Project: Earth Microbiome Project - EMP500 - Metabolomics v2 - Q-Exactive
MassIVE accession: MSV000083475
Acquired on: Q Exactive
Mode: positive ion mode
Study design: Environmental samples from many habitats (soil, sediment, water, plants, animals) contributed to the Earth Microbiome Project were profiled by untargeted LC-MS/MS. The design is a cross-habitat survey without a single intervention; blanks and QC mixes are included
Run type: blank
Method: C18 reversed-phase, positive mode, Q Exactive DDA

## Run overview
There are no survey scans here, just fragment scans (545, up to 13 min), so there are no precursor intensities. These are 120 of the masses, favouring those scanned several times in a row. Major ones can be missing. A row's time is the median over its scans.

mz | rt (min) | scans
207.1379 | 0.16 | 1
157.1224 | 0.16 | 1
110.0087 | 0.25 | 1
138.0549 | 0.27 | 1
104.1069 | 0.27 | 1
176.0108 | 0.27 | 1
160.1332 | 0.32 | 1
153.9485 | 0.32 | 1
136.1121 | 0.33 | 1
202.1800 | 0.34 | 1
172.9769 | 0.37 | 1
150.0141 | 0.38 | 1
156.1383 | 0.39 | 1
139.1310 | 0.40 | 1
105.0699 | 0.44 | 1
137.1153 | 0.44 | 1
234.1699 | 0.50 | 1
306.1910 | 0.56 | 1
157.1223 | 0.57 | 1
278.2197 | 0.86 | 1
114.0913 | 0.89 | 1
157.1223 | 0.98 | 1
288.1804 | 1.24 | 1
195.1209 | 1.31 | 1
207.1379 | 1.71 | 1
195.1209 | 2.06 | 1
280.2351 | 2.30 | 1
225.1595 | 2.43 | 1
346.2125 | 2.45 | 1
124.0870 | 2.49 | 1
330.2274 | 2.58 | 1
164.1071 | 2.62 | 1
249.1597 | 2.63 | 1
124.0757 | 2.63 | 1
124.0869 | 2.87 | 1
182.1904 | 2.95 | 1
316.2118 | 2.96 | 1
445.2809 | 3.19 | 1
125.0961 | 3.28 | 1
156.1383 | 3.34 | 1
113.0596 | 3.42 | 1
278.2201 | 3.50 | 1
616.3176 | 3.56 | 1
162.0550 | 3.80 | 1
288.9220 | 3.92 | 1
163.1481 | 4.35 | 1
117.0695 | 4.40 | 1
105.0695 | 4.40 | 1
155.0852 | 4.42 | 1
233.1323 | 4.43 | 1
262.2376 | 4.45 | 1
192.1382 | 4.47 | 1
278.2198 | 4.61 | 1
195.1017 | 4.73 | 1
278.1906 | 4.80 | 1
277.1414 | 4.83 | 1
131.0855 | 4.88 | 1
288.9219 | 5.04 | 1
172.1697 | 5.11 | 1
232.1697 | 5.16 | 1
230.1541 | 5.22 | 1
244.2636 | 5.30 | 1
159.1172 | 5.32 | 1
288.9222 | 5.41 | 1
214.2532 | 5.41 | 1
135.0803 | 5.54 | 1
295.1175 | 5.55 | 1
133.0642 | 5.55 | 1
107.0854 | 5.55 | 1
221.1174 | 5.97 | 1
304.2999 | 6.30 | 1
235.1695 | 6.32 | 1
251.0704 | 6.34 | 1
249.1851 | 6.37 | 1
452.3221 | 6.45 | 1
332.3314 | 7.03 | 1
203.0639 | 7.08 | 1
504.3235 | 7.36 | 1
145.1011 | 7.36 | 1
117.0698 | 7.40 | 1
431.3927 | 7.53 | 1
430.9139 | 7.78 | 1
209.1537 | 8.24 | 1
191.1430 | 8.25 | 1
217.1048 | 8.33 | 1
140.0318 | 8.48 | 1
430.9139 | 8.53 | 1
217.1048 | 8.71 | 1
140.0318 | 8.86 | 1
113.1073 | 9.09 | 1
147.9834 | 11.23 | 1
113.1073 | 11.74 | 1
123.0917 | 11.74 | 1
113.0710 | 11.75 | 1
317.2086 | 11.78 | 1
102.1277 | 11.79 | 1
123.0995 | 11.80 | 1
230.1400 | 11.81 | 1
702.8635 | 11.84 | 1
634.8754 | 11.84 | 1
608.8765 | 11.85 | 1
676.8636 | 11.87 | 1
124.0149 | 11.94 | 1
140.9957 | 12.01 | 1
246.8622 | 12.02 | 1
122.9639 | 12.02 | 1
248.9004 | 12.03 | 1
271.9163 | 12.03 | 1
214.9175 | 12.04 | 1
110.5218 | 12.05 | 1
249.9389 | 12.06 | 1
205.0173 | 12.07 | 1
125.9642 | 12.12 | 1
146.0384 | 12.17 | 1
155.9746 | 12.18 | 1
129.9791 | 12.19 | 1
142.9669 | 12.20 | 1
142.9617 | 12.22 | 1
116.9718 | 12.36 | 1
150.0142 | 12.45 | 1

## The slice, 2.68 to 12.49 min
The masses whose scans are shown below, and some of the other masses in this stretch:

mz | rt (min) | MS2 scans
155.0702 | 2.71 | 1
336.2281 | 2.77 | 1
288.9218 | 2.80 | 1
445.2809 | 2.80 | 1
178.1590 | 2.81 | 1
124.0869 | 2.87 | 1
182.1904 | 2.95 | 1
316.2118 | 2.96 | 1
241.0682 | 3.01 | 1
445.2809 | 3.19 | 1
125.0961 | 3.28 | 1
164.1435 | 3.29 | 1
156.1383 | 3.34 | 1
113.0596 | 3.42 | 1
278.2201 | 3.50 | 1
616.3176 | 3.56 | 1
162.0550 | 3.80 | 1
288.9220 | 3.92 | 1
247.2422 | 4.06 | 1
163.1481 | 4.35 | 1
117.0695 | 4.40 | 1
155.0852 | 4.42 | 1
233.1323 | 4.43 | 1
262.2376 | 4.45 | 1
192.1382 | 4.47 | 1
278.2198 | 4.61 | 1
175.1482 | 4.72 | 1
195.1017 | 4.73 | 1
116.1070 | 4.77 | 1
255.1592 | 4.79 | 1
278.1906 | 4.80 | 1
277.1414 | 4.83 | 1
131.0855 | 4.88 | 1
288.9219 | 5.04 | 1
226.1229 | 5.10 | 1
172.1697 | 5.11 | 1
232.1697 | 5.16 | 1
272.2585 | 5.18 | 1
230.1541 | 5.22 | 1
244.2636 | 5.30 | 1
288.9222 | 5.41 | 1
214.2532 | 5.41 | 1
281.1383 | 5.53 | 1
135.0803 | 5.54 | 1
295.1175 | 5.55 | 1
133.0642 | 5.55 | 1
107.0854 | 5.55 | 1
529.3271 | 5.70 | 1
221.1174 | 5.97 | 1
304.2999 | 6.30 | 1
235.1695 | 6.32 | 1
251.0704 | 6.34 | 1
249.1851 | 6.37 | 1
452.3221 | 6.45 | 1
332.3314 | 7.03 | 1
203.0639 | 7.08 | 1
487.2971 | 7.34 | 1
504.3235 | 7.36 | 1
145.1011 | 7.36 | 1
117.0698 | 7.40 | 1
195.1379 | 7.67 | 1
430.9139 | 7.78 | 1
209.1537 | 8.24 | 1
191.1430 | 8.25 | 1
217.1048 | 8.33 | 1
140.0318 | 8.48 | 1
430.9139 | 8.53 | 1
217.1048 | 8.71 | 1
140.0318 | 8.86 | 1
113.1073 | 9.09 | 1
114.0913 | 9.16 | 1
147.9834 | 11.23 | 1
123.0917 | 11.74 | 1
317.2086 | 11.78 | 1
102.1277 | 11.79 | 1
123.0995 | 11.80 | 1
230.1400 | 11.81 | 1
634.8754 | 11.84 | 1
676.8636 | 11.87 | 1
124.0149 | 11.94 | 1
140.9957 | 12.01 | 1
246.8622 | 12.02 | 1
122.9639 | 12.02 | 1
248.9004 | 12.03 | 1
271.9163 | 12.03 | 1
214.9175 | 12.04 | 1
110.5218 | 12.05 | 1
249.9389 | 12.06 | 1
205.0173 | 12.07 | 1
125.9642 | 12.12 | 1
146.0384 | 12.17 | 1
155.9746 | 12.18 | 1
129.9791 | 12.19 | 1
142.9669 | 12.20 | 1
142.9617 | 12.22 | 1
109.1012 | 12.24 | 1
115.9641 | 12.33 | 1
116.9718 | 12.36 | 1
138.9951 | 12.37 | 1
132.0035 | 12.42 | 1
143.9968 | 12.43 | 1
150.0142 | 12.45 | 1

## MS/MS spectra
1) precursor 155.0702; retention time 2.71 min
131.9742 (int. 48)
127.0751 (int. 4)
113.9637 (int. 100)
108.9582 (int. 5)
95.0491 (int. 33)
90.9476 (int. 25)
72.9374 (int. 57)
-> Composition C8H11O3+; not identified further. Some main peaks are unassigned, so the spectrum may be mixed.

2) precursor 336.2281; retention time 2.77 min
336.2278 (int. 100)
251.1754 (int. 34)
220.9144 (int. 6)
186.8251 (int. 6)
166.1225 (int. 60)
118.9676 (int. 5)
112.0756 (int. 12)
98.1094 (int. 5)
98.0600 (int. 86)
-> Best ion formula, uncertain: C18H30N3O3+. (p = 0.64).
Annotated peaks: 98.0600 C5H8NO+ | 112.0756 C6H10NO+ | 166.1225 C10H16NO+ | 251.1754 C14H23N2O2+ (C4H7NO lost) | 336.2278 C18H30N3O3+ (precursor)
Possible structures for C18H29N3O3 [M+H]+ (probability): 0.16 1-[3,5-bis(2-oxopyrrolidin-1-yl)hexyl]pyrrolidin-2-one, CC(CC(CCN1CCCC1=O)N1CCCC1=O)N1CCCC1=O | 0.84 other

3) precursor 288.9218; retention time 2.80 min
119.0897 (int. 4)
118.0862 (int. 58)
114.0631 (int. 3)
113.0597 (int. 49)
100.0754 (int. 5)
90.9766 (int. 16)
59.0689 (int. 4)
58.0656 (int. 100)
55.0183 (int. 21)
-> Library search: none. Formula: undetermined. Small ions: 58.0656 C3H8N+, 55.0183 C3H3O+.

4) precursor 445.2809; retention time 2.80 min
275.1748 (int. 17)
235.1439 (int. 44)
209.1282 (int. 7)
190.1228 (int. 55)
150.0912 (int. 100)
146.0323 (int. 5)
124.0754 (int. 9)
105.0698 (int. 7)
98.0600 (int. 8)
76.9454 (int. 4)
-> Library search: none. Formula candidates: C24H37N4O4+, score 0.65. The first would be C24H36N4O4 as [M+H]+. Under C24H37N4O4+: fragment formulas: 275.1748 C16H23N2O2+, 235.1439 C13H19N2O2+, 209.1282 C11H17N2O2+, 190.1228 C12H16NO+, 150.0912 C9H12NO+, 124.0754 C7H10NO+, 105.0698 C8H9+, 98.0600 C5H8NO+.

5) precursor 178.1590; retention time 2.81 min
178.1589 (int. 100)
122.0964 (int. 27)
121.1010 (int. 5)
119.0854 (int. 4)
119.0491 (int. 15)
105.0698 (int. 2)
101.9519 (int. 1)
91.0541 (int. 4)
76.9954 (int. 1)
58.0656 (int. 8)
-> Likely formula C12H19N ([M+H]+, ion C12H20N+). (p = 0.81).
Annotated peaks: 58.0656 C3H8N+ | 91.0541 C7H7+ (C5H13N lost) | 105.0698 C8H9+ (C4H11N lost) | 119.0854 C9H11+ (C3H9N lost) | 121.1010 C9H13+ (C3H7N lost) | 122.0964 C8H12N+ (C4H8 lost) | 178.1589 C12H20N+ (precursor)

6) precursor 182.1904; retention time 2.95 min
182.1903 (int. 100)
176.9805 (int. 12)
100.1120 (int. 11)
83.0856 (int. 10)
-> Composition C12H24N+; not identified further. (p = 1.00).
Annotated peaks: 83.0856 C6H11+ (C6H13N lost) | 100.1120 C6H14N+ (C6H10 lost) | 182.1903 C12H24N+ (precursor)

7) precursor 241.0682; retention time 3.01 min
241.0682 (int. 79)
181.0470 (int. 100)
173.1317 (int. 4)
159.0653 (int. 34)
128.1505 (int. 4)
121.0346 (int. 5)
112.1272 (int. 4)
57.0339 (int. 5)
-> [M+Na]+ of C9H14O6: triacetin, CC(=O)OCC(COC(C)=O)OC(C)=O. (p = 0.93). Likely class: Glycerolipids.
Annotated peaks: 57.0339 C3H5O+ | 159.0653 C7H11O4+ (C2H3NaO2 lost) | 181.0470 C7H10NaO4+ (C2H4O2 lost) | 241.0682 C9H14NaO6+ (precursor)
Possible structures for C9H14O6 [M+Na]+ (probability): 0.93 triacetin, CC(=O)OCC(COC(C)=O)OC(C)=O | 0.07 other

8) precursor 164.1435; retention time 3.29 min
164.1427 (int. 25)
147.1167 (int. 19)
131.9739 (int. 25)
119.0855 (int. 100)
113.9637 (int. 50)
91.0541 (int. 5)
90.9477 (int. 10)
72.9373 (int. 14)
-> Composition C11H18N+; not identified further. (p = 1.00). Likely class: Benzene and substituted derivatives.
Annotated peaks: 91.0541 C7H7+ (C4H11N lost) | 119.0855 C9H11+ (C2H7N lost) | 147.1167 C11H15+ (NH3 lost) | 164.1427 C11H18N+ (precursor)

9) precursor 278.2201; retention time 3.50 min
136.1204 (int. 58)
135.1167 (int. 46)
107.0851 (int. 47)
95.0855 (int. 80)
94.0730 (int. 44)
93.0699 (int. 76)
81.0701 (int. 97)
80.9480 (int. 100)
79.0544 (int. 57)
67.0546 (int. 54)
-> Best ion formula, uncertain: C18H29O2+. The selected precursor is its M+1 isotope peak. (p = 0.71)

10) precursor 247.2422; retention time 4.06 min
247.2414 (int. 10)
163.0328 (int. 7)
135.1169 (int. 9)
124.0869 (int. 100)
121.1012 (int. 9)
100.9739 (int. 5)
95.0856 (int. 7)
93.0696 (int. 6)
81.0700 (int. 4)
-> Best ion formula, uncertain: C18H31+. This spectrum alone may not be enough to confirm it. Some main peaks are unassigned, so the spectrum may be mixed.

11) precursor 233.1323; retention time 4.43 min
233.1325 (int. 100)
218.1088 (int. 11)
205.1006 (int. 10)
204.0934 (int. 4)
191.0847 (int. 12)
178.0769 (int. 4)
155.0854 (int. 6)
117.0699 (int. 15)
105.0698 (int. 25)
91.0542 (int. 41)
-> Composition C18H17+; not identified further. (p = 1.00).
Annotated peaks: 91.0542 C7H7+ | 105.0698 C8H9+ | 117.0699 C9H9+ | 155.0854 C12H11+ (C6H6 lost) | 191.0847 C15H11+ (C3H6 lost) | 205.1006 C16H13+ (C2H4 lost) | 218.1088 C17H14+• | 233.1325 C18H17+ (precursor)

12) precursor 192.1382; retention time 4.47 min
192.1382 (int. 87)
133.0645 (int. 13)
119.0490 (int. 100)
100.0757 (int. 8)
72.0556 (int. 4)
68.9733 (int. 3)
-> Composition C12H18NO+; not identified further. (p = 1.00).
Annotated peaks: 100.0757 C5H10NO+ (C7H8 lost) | 119.0490 C8H7O+ (C4H11N lost) | 133.0645 C9H9O+ (C3H9N lost) | 192.1382 C12H18NO+ (precursor)

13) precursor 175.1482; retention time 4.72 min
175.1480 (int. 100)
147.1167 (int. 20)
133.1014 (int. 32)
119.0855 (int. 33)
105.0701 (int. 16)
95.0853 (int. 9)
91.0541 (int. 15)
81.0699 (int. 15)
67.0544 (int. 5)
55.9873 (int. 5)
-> Composition C13H19+; not identified further. (p = 1.00).
Annotated peaks: 67.0544 C5H7+ | 81.0699 C6H9+ (C7H10 lost) | 91.0541 C7H7+ (C6H12 lost) | 95.0853 C7H11+ (C6H8 lost) | 105.0701 C8H9+ (C5H10 lost) | 119.0855 C9H11+ (C4H8 lost) | 133.1014 C10H13+ (C3H6 lost) | 147.1167 C11H15+ (C2H4 lost) | 175.1480 C13H19+ (precursor)

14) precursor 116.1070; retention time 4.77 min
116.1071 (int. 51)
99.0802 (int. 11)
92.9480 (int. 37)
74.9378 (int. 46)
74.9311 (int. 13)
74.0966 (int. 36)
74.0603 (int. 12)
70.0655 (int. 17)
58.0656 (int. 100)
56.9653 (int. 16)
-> Composition C6H14NO+; not identified further. (p = 1.00).
Annotated peaks: 58.0656 C3H8N+ (C3H6O lost) | 70.0655 C4H8N+ (C2H6O lost) | 74.0603 C3H8NO+ (C3H6 lost) | 74.0966 C4H12N+ (C2H2O lost) | 99.0802 C6H11O+ (NH3 lost) | 116.1071 C6H14NO+ (precursor)

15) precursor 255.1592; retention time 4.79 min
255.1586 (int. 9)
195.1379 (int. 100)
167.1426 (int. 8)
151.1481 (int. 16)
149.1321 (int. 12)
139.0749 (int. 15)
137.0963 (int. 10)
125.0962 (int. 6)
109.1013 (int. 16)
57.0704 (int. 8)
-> Likely formula C14H22O4 ([M+H]+, ion C14H23O4+). (p = 0.91).
Annotated peaks: 57.0704 C4H9+ | 109.1013 C8H13+ | 125.0962 C8H13O+ | 137.0963 C9H13O+ | 139.0749 C8H11O2+ | 149.1321 C11H17+ | 151.1481 C11H19+ | 167.1426 C11H19O+ (C3H4O3 lost) | 195.1379 C12H19O2+ (C2H4O2 lost) | 255.1586 C14H23O4+ (precursor)

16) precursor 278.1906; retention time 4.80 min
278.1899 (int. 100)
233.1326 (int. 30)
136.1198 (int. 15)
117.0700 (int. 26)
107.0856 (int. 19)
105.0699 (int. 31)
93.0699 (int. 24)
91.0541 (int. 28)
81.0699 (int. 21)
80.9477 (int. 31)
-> Composition C20H24N+; not identified further. (p = 1.00).
Annotated peaks: 81.0699 C6H9+ | 91.0541 C7H7+ | 93.0699 C7H9+ | 105.0699 C8H9+ | 107.0856 C8H11+ | 117.0700 C9H9+ | 233.1326 C18H17+ (C2H7N lost) | 278.1899 C20H24N+ (precursor)

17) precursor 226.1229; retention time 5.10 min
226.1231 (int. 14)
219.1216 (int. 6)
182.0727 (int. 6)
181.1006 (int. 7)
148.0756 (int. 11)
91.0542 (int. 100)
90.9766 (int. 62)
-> Likely formula C15H15NO ([M+H]+, ion C15H16NO+). (p = 0.94).
Annotated peaks: 91.0542 C7H7+ | 148.0756 C9H10NO+ (C6H6 lost) | 181.1006 C14H13+ (CH3NO lost) | 226.1231 C15H16NO+ (precursor)
Possible structures for C15H15NO [M+H]+ (probability): 0.35 N,N-dibenzylformamide, O=CN(Cc1ccccc1)Cc1ccccc1 | 0.12 N-Benzyl-2-phenylacetamide, O=C(Cc1ccccc1)NCc1ccccc1 | 0.53 other

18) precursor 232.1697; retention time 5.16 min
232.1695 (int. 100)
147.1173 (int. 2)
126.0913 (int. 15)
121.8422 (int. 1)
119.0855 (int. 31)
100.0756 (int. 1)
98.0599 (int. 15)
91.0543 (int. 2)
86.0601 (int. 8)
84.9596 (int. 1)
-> Composition C15H22NO+; not identified further. (p = 1.00). Likely class: Benzene and substituted derivatives.
Annotated peaks: 86.0601 C4H8NO+ | 91.0543 C7H7+ | 98.0599 C5H8NO+ | 100.0756 C5H10NO+ | 119.0855 C9H11+ | 126.0913 C7H12NO+ | 147.1173 C11H15+ (C4H7NO lost) | 232.1695 C15H22NO+ (precursor)

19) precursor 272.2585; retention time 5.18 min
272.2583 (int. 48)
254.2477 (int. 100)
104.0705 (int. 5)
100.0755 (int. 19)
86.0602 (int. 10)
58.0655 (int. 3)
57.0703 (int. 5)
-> Likely formula C16H33NO2 ([M+H]+, ion C16H34NO2+). (p = 0.80).
Annotated peaks: 57.0703 C4H9+ | 86.0602 C4H8NO+ | 100.0755 C5H10NO+ | 104.0705 C4H10NO2+ | 254.2477 C16H32NO+ (H2O lost) | 272.2583 C16H34NO2+ (precursor)
Possible structures for C16H33NO2 [M+H]+ (probability): 0.11 CCCCCCCCCCCCN1CCOC(O)C1 (in silico) | 0.89 other

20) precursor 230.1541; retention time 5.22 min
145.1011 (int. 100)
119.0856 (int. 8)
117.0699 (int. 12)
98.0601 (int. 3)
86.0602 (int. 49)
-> Composition C15H20NO+; not identified further. (p = 0.99).
Annotated peaks: 86.0602 C4H8NO+ | 117.0699 C9H9+ | 119.0856 C9H11+ | 145.1011 C11H13+ (C4H7NO lost)

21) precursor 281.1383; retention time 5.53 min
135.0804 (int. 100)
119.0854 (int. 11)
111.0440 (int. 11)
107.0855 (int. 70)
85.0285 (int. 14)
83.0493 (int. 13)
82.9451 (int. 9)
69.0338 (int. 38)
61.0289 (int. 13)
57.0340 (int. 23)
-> Composition C15H21O5+; not identified further. (p = 1.00).
Annotated peaks: 57.0340 C3H5O+ | 61.0289 C2H5O2+ | 69.0338 C4H5O+ | 83.0493 C5H7O+ | 85.0285 C4H5O2+ | 107.0855 C8H11+ | 111.0440 C6H7O2+ | 119.0854 C9H11+ | 135.0804 C9H11O+
Possible structures for C15H22O6 [M+H-H2O]+ (probability): 0.27 Cc1ccc(C2OC(CO)C(O)C(C(O)CO)O2)cc1C | 0.09 Cc1ccc(C2OCC(O)C(C(O)C(O)CO)O2)cc1C | 0.07 Cc1ccc(C2OCC(O)C(C(O)C(O)CO)O2)c(C)c1 | 0.57 other

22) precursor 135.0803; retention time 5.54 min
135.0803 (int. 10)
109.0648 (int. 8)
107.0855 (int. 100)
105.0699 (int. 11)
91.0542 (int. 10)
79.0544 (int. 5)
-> Composition C9H11O+; not identified further. (p = 1.00). Likely class: Benzene and substituted derivatives.
Annotated peaks: 79.0544 C6H7+ (C3H4O lost) | 91.0542 C7H7+ (C2H4O lost) | 105.0699 C8H9+ (CH2O lost) | 107.0855 C8H11+ (CO lost) | 109.0648 C7H9O+ (C2H2 lost) | 135.0803 C9H11O+ (precursor)

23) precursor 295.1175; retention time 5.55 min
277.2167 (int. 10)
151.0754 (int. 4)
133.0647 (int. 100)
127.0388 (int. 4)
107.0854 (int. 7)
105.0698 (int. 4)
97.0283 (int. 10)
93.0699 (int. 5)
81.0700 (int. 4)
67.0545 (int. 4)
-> Composition C15H19O6+; not identified further. (p = 1.00).
Annotated peaks: 81.0700 C6H9+ | 93.0699 C7H9+ | 97.0283 C5H5O2+ | 105.0698 C8H9+ | 107.0854 C8H11+ | 133.0647 C9H9O+ | 151.0754 C9H11O2+

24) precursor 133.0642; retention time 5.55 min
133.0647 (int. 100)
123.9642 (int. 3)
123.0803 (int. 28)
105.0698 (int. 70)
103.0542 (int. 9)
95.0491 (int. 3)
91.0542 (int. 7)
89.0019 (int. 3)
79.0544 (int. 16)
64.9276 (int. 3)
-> Composition C9H9O+; not identified further. (p = 1.00).
Annotated peaks: 79.0544 C6H7+ (C3H2O lost) | 91.0542 C7H7+ (C2H2O lost) | 95.0491 C6H7O+ (C3H2 lost) | 103.0542 C8H7+ (CH2O lost) | 105.0698 C8H9+ (CO lost) | 133.0647 C9H9O+ (precursor)

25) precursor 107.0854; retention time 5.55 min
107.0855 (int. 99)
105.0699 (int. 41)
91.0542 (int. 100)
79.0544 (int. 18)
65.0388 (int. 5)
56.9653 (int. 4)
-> Composition C8H11+; not identified further. (p = 1.00).
Annotated peaks: 65.0388 C5H5+ (C3H6 lost) | 79.0544 C6H7+ (C2H4 lost) | 91.0542 C7H7+ (CH4 lost) | 107.0855 C8H11+ (precursor)

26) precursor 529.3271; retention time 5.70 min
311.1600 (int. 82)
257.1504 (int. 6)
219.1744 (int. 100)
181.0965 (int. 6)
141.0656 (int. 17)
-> Best ion formula, uncertain: C30H45N2O6+. (p = 0.80).
Annotated peaks: 141.0656 C6H9N2O2+ | 181.0965 C9H13N2O2+ | 219.1744 C15H23O+ | 257.1504 C12H21N2O4+ | 311.1600 C15H23N2O5+

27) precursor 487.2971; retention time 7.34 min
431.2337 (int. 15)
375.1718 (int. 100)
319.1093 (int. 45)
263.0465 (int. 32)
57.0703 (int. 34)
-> Composition C29H44O4P+; not identified further. (p = 0.95). Likely class: Organic phosphoric acids and derivatives.
Annotated peaks: 57.0703 C4H9+ | 263.0465 C13H12O4P+ | 319.1093 C17H20O4P+ | 375.1718 C21H28O4P+ | 431.2337 C25H36O4P+ (C4H8 lost)

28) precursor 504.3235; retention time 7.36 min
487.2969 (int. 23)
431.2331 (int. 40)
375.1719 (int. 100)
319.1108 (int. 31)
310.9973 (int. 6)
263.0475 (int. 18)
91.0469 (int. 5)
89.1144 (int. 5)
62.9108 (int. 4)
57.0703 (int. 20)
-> Tentatively CC(C)(C)c1cc2c(c(C(C)(C)C)c1)OP(=O)(O)Oc1c(cc(C(C)(C)C)cc1C(C)(C)C)C2 (C29H43O4P, [M+NH4]+). (p = 0.62).
Annotated peaks: 57.0703 C4H9+ | 263.0475 C13H12O4P+ | 375.1719 C21H28O4P+ | 431.2331 C25H36O4P+ (C4H11N lost) | 487.2969 C29H44O4P+ (NH3 lost)
Possible structures for C29H43O4P [M+NH4]+ (probability): 0.62 CC(C)(C)c1cc2c(c(C(C)(C)C)c1)OP(=O)(O)Oc1c(cc(C(C)(C)C)cc1C(C)(C)C)C2 | 0.38 other

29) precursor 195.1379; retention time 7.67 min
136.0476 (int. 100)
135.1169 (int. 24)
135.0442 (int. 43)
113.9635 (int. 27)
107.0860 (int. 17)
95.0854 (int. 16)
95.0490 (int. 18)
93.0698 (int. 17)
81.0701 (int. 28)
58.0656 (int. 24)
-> Best ion formula, uncertain: C12H19O2+.

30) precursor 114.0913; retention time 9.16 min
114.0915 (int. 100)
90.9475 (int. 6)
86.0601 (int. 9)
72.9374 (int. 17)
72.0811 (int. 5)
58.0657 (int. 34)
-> Likely formula C6H11NO ([M+H]+, ion C6H12NO+). (p = 0.92).
Annotated peaks: 58.0657 C3H8N+ (C3H4O lost) | 72.0811 C4H10N+ (C2H2O lost) | 86.0601 C4H8NO+ (C2H4 lost) | 114.0915 C6H12NO+ (precursor)

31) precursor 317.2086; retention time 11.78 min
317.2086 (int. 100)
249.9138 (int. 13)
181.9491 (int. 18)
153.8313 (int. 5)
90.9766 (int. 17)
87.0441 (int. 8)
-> Composition C18H30NaO3+; not identified further. This ion alone may not settle the call.

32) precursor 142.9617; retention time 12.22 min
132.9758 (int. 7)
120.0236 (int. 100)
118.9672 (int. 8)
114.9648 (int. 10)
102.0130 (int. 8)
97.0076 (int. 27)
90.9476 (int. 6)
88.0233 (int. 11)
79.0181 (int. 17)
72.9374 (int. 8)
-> Reads as inorganic or metal-containing ion. This scan alone may not settle the call. (p = 0.78)

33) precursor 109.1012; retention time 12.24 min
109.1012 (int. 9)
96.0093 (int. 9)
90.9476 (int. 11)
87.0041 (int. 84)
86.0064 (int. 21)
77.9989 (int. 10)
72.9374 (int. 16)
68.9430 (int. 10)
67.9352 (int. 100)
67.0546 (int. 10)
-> Best ion formula, uncertain: C8H13+. Possibly formed in the source. Some main peaks are unassigned, so the spectrum may be mixed.

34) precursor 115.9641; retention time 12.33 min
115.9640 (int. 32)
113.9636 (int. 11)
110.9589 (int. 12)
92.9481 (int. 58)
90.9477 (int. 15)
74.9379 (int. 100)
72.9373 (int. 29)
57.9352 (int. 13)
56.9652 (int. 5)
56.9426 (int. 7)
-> Reads as inorganic or metal-containing ion. (p = 0.80)

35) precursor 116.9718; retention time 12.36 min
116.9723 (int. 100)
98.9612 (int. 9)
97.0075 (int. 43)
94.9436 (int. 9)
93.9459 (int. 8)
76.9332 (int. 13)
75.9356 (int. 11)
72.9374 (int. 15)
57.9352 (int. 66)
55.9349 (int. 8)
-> Reads as inorganic or metal-containing ion. (p = 0.80)

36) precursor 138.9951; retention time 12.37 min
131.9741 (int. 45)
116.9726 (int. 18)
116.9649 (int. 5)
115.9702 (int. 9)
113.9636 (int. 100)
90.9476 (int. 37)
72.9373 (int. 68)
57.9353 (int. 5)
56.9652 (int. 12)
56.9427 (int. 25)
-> Reads as inorganic or metal-containing ion. (p = 0.80)

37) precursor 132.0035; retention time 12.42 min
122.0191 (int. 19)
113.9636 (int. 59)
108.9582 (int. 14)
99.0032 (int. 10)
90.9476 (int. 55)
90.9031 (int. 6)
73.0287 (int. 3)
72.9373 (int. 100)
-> Reads as inorganic or metal-containing ion. This scan alone may not settle the call. (p = 0.78)

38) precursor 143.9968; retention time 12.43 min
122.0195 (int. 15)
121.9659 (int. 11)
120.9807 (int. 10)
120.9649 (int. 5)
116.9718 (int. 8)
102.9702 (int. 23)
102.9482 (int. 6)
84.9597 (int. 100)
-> Reads as inorganic or metal-containing ion. (p = 0.80)

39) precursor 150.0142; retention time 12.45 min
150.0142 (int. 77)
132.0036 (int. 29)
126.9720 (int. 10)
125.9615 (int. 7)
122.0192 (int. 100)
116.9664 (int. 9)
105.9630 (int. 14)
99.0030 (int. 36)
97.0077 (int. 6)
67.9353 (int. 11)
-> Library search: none. Formula: undetermined. Precursor loses H2O to 132.0036, CO to 122.0192.

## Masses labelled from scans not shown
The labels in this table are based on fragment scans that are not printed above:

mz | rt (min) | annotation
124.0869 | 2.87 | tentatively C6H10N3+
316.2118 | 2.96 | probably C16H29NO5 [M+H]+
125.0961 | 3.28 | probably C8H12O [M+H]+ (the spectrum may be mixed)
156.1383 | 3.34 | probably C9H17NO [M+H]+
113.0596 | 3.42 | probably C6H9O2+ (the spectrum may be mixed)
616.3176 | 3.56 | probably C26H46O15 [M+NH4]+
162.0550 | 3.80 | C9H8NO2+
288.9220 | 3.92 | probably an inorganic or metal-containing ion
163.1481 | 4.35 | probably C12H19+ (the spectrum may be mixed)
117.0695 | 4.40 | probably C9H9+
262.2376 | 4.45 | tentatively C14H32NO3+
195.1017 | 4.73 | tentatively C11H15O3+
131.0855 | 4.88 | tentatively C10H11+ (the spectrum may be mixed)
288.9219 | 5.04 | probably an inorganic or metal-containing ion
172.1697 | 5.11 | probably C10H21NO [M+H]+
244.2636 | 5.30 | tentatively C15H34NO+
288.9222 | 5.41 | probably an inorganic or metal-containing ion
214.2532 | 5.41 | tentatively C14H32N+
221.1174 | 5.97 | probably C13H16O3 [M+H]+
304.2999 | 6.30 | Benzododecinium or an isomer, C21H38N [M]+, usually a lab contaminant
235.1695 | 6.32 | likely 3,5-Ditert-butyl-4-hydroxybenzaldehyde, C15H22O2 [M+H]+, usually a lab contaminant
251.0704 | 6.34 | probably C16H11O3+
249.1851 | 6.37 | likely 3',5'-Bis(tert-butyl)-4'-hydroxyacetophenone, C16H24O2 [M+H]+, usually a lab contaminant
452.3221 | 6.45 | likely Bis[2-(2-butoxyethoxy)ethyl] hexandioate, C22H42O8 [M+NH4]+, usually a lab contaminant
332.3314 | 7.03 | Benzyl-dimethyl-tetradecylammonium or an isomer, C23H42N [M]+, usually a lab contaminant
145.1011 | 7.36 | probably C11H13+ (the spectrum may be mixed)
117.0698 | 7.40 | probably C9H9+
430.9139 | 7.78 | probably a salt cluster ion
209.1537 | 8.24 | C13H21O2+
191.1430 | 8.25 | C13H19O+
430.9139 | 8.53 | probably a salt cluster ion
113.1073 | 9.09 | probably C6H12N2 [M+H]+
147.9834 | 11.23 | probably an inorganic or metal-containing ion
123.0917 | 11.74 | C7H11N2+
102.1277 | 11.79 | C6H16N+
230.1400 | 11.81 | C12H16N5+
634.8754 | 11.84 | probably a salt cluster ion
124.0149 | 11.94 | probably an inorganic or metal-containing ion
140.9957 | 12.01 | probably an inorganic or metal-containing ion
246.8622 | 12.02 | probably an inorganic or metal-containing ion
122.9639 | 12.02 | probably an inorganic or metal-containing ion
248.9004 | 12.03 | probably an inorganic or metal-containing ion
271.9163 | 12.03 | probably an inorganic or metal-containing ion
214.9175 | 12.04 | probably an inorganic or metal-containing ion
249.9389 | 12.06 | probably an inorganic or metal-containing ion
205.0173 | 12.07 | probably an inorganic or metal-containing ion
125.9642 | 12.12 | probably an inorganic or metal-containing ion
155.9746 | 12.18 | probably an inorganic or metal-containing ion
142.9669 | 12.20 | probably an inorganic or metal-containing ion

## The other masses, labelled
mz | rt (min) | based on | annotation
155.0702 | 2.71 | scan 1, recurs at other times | probably C8H11O3+ (the spectrum may be mixed) (perhaps background, or a peak's tail)
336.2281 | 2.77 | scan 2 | tentatively C18H30N3O3+
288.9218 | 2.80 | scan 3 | not assigned
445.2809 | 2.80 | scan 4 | not assigned
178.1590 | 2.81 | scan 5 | probably C12H19N [M+H]+
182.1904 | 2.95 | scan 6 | C12H24N+
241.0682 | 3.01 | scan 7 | triacetin, C9H14O6 [M+Na]+
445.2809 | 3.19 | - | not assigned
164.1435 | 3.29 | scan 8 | C11H18N+
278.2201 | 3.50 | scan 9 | perhaps an isotope peak of C18H29O2+
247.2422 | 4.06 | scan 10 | tentatively C18H31+ (the spectrum may be mixed)
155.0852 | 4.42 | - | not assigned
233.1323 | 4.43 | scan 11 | C18H17+
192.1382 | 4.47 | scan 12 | C12H18NO+
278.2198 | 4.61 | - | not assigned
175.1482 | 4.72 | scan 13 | C13H19+
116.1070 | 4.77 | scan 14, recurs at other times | C6H14NO+ (perhaps background, or a peak's tail)
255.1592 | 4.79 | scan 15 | probably C14H22O4 [M+H]+
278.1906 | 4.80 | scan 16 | C20H24N+
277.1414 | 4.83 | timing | probably [M+Na]+ of the molecule that gives 255.1592 (C14H22O4)
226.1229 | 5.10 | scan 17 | probably C15H15NO [M+H]+
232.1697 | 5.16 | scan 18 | C15H22NO+
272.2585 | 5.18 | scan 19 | probably C16H33NO2 [M+H]+
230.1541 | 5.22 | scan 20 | C15H20NO+
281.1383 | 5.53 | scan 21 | C15H21O5+
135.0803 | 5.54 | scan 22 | C9H11O+
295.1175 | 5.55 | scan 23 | C15H19O6+
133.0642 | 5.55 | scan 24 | C9H9O+
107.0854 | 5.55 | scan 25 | C8H11+
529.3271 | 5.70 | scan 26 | tentatively C30H45N2O6+
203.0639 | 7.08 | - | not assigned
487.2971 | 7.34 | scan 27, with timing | probably [M+H]+ of the molecule that gives 504.3235 (C29H43O4P), usually a lab contaminant
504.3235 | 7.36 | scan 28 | tentatively CC(C)(C)c1cc2c(c(C(C)(C)C)c1)OP(=O)(O)Oc1c(cc(C(C)(C)C)cc1C(C)(C)C)C2, C29H43O4P [M+NH4]+, usually a lab contaminant
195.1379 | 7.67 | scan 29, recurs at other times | tentatively C12H19O2+ (perhaps background, or a peak's tail)
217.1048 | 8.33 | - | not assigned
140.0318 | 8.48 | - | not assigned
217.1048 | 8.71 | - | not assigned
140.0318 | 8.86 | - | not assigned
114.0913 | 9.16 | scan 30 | probably C6H11NO [M+H]+
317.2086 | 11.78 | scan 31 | probably C18H30NaO3+
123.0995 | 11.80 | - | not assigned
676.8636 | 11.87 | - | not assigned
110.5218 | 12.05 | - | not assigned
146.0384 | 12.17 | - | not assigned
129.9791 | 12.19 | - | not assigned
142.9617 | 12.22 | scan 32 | probably an inorganic or metal-containing ion
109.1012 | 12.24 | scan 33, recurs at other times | tentatively C8H13+ (the spectrum may be mixed) (perhaps background, or a peak's tail)
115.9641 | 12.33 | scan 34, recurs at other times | probably an inorganic or metal-containing ion (perhaps background, or a peak's tail)
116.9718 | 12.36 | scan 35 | probably an inorganic or metal-containing ion
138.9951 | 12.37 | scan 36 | probably an inorganic or metal-containing ion
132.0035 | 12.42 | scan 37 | probably an inorganic or metal-containing ion
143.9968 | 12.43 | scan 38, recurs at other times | probably an inorganic or metal-containing ion (perhaps background, or a peak's tail)
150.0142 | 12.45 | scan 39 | not assigned

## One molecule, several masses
- At 4.79 min, 2 masses probably come from one molecule, C14H22O4: 255.1592 [M+H]+ and 277.1414 [M+Na]+.
- At 7.36 min, 2 masses probably come from one molecule, tentatively CC(C)(C)c1cc2c(c(C(C)(C)C)c1)OP(=O)(O)Oc1c(cc(C(C)(C)C)cc1C(C)(C)C)C2 (C29H43O4P), usually a lab contaminant: 504.3235 [M+NH4]+ and 487.2971 [M+H]+.